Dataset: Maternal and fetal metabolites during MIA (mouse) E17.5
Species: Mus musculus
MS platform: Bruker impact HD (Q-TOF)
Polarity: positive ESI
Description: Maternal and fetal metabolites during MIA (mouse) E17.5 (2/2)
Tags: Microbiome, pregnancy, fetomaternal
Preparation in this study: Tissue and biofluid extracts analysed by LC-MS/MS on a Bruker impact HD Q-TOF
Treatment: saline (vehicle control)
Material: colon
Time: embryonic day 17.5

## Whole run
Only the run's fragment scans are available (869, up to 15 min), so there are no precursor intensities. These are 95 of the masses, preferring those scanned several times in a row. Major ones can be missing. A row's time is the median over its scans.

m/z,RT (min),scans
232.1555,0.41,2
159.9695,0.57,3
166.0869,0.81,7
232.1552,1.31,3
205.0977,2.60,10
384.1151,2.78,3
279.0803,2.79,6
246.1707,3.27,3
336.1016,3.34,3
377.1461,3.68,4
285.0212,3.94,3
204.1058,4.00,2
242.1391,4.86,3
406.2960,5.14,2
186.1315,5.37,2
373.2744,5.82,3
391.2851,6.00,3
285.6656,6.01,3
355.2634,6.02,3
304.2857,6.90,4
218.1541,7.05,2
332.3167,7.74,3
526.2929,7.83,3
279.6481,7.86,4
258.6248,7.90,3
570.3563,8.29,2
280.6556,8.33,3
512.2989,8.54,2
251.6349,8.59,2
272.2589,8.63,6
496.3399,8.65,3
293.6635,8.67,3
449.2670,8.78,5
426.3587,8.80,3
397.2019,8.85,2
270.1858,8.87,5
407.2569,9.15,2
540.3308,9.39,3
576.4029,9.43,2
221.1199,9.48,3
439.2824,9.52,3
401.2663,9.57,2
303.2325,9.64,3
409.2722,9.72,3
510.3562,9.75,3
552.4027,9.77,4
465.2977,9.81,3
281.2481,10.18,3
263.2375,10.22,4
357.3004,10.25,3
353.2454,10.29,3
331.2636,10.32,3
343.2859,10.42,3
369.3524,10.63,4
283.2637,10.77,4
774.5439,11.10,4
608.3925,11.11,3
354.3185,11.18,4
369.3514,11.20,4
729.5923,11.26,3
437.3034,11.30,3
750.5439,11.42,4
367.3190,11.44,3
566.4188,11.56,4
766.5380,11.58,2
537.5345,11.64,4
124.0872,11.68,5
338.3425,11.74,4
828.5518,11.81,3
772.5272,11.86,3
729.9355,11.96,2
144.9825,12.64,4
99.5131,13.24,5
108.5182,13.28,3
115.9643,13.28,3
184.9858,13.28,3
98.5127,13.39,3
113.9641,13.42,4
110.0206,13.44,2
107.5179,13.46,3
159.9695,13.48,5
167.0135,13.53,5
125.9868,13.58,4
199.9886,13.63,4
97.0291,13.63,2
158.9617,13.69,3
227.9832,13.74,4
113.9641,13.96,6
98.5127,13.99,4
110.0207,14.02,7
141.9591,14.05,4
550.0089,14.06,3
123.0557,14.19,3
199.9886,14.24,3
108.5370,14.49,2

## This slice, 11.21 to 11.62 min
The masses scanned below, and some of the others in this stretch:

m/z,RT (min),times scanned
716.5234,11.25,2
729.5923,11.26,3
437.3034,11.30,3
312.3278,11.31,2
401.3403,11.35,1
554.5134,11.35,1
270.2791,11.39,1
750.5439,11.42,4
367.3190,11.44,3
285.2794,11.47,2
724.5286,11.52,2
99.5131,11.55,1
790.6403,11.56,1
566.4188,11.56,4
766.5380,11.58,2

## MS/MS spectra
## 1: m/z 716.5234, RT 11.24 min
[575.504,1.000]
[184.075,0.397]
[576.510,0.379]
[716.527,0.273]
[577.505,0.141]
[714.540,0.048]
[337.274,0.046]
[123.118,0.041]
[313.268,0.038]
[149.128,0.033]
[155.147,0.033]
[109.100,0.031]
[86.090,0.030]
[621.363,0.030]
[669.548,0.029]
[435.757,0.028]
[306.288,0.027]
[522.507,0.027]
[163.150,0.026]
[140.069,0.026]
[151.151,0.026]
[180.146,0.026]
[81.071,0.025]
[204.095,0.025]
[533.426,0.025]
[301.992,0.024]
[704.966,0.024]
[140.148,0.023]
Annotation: Fragments: 575.504 C37H67O4+, 337.274 C21H37O3+, 184.075 C5H15NO4P+. Composition C39H75NO8P+; not identified further.

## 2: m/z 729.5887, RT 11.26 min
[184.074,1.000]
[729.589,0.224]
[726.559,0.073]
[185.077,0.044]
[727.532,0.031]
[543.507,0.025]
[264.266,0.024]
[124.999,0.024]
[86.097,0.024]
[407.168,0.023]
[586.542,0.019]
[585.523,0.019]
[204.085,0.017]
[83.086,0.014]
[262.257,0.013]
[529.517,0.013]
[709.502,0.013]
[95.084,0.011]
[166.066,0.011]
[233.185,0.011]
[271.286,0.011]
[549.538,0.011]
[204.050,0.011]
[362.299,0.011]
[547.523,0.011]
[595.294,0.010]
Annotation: [M+H]+ of SM 36:2;O2, C41H81N2O6P (rule-based lipid annotation). Sum composition; the individual chains are not resolved.

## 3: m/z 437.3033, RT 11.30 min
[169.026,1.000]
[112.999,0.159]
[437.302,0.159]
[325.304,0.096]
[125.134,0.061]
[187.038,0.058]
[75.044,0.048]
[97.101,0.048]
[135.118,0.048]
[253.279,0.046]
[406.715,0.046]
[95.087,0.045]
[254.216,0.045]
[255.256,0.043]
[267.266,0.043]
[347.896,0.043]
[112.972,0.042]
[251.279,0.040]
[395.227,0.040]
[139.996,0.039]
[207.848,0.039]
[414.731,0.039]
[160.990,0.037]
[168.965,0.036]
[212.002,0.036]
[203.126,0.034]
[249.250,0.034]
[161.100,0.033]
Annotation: Low-mass fragments fit 125.134 C9H17+. Ranked ion formulas (unconfirmed): C22H46O6P+ 0.45. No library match.

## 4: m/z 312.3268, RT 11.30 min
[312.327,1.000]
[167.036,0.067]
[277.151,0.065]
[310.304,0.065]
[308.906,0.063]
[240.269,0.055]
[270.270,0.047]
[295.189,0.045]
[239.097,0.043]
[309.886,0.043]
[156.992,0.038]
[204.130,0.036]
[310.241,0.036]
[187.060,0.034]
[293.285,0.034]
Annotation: Best ion formula, uncertain: C20H42NO+. This scan alone may not settle the call.

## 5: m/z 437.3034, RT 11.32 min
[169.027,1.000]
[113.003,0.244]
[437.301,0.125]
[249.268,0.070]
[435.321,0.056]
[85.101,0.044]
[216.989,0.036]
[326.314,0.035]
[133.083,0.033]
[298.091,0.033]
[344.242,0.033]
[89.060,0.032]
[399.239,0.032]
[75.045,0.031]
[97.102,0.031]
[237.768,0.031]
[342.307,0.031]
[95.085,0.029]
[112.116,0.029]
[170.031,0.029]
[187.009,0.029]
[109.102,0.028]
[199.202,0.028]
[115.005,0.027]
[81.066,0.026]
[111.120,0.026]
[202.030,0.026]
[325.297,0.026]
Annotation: Best ion formula, uncertain: C22H46O6P+.
Candidates for C22H45O6P [M+H]+, with the chance of each: 2-[2-[(Z)-octadec-9-enoxy]ethoxy]ethyl dihydrogen phosphate, CCCCCCCCC=CCCCCCCCCOCCOCCOP(=O)(O)O 0.21; 2-(2-octadec-1-enoxyethoxy)ethyl dihydrogen phosphate, CCCCCCCCCCCCCCCCC=COCCOCCOP(=O)(O)O 0.11; CCCCCCCCC=CCCCCCCCCOCC(COP(=O)(O)O)OC 0.05; CCCCCCCCC=CCCCCCCCCOC(C(CO)OC)P(=O)(O)O 0.04; other 0.59

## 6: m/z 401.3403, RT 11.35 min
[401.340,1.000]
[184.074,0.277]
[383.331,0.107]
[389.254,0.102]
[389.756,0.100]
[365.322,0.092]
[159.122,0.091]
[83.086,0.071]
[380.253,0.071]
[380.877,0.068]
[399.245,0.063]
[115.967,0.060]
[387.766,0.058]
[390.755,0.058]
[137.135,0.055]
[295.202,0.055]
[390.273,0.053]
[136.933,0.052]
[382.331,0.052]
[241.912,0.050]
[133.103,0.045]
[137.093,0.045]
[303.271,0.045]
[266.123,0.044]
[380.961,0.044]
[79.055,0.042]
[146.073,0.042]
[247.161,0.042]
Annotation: Mass differences fit H2O to 383.331. Low-mass fragments fit 83.086 C6H11+, 79.055 C6H7+. No formula scored well. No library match.

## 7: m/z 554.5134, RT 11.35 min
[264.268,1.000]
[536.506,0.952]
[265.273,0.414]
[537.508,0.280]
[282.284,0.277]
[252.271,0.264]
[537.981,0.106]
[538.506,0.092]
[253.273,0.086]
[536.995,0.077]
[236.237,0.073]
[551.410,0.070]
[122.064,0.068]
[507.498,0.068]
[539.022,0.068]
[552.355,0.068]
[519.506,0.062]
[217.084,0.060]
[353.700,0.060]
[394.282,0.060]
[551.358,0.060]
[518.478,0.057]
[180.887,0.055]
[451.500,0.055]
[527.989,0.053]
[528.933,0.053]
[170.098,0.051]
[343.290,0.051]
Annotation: Mass differences fit H2O to 536.506. Low-mass fragments fit 170.098 C12H12N+. No formula scored well. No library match.

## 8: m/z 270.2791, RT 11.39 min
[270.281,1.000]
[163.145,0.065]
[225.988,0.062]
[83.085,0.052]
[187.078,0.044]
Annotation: Best ion formula, uncertain: C17H36NO+.

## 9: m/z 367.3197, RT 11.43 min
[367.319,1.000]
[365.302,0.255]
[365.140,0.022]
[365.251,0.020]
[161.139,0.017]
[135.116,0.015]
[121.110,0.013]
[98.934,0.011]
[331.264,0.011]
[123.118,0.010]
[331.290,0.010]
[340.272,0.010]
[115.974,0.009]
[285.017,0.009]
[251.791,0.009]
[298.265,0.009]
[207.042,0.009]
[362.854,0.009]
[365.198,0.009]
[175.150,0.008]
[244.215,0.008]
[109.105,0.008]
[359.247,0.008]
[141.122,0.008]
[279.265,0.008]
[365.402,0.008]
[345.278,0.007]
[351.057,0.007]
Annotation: Best ion formula, uncertain: C21H44NaO3+. This scan alone may not settle the call.

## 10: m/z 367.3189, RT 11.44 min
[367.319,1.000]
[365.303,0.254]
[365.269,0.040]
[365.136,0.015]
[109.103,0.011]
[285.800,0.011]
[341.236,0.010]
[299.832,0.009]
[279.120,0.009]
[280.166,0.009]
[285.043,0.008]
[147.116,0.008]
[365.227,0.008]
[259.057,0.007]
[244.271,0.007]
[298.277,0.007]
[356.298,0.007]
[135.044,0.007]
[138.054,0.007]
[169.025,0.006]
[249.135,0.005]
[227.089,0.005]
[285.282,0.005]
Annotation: Best ion formula, uncertain: C21H44NaO3+. This scan alone may not settle the call.

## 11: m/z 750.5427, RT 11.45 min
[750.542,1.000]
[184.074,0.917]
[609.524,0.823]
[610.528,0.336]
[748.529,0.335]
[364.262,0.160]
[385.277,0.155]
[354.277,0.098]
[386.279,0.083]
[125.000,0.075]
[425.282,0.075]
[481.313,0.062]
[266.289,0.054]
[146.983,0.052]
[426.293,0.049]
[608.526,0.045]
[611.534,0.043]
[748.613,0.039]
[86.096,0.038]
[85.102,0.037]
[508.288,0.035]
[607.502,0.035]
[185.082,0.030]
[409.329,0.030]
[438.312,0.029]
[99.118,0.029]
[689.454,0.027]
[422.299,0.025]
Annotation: Composition C43H77NO7P+; not identified further. Class: Glycerophospholipids.

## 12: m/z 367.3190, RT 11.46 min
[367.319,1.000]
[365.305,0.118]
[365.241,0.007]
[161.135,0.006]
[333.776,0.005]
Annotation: Best ion formula, uncertain: C21H44NaO3+. This scan alone may not settle the call.

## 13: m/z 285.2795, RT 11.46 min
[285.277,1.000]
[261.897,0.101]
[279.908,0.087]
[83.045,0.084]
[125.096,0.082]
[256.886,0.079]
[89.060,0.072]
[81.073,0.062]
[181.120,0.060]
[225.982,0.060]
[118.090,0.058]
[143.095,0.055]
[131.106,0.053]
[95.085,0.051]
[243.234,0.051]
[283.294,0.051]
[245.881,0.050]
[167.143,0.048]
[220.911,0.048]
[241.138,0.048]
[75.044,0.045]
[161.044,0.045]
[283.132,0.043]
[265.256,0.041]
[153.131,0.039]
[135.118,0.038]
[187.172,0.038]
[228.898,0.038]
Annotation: Mass differences fit C3H6 to 243.234. Low-mass fragments fit 89.060 C4H9O2+, 75.044 C3H7O2+. Often a marker: 89.060 (polyethylene glycol unit); isomers are possible. No formula scored well. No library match.

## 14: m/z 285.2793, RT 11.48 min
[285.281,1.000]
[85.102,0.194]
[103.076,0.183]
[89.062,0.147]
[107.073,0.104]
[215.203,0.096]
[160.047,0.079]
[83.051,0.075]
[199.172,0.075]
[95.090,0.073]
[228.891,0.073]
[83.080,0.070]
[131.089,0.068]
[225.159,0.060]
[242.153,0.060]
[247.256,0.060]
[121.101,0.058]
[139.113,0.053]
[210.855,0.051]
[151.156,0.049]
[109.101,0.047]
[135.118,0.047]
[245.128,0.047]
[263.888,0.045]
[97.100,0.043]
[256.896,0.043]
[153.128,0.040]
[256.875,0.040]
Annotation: Composition C18H37O2+; not identified further.

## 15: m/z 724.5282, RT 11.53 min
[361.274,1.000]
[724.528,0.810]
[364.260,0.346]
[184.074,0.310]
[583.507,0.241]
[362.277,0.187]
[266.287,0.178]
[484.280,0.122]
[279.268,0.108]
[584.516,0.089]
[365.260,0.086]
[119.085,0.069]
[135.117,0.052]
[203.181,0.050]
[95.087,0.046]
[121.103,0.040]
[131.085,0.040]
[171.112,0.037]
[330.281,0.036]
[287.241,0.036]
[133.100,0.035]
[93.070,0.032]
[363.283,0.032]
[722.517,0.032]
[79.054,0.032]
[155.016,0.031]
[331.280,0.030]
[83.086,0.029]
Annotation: Composition C41H75NO7P+; not identified further. Class: Glycerophospholipids. This scan alone may not settle the call.

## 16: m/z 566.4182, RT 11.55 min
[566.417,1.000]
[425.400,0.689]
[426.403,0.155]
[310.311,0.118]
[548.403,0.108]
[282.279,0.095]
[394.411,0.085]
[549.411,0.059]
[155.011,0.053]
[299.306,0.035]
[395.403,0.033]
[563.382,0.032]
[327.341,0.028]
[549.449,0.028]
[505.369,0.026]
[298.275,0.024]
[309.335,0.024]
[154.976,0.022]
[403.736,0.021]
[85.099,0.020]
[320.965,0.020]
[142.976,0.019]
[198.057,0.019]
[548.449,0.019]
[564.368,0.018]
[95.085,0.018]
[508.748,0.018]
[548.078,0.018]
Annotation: Fragments are those of a lysophosphatidylethanolamine. Mass fits LPE 24:0, C29H60NO7P, as [M+H]+.

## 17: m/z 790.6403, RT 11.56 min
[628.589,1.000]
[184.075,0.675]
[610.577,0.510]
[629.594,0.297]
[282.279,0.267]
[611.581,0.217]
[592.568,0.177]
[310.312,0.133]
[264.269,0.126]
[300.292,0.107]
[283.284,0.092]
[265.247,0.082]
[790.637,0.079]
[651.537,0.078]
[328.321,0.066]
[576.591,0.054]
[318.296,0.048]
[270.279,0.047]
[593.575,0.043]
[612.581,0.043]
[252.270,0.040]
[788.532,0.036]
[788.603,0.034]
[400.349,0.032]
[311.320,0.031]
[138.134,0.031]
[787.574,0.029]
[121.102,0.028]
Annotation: Mass differences fit C6H10O5 to 628.589, C6H12O6 to 610.577. No formula scored well. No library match.

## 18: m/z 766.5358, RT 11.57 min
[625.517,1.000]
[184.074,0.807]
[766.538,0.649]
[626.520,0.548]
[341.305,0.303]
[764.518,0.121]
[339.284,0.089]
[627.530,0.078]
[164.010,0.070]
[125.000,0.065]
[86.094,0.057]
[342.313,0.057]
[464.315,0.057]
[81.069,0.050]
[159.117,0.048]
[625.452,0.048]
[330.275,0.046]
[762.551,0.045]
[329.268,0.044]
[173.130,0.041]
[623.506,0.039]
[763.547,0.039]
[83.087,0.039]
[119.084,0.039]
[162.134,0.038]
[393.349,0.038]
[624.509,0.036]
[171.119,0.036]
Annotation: Mass differences fit C2H8NO4P to 625.517. Composition C43H77NO8P+; not identified further.

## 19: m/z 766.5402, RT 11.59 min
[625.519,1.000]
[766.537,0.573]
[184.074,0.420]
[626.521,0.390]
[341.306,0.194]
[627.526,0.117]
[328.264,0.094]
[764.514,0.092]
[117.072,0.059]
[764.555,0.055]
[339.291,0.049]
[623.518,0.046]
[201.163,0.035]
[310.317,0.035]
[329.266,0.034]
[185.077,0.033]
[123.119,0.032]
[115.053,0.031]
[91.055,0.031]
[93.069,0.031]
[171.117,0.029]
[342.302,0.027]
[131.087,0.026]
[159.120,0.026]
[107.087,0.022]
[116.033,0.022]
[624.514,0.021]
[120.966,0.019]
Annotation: Composition C43H77NO8P+; not identified further.

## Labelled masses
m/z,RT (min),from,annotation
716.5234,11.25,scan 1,C39H75NO8P+
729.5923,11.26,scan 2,"SM 36:2;O2, C41H81N2O6P [M+H]+"
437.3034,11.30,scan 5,tentatively C22H46O6P+
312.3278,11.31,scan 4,tentatively C20H42NO+
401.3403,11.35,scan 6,unlabelled
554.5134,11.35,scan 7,unlabelled
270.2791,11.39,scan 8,tentatively C17H36NO+
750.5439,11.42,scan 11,C43H77NO7P+
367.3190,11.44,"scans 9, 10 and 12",tentatively C21H44NaO3+
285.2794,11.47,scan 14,probably C18H37O2+
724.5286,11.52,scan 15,probably C41H75NO7P+
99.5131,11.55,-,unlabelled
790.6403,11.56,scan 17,unlabelled
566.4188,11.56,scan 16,"LPE 24:0, C29H60NO7P [M+H]+"
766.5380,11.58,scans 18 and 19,probably C43H77NO8P+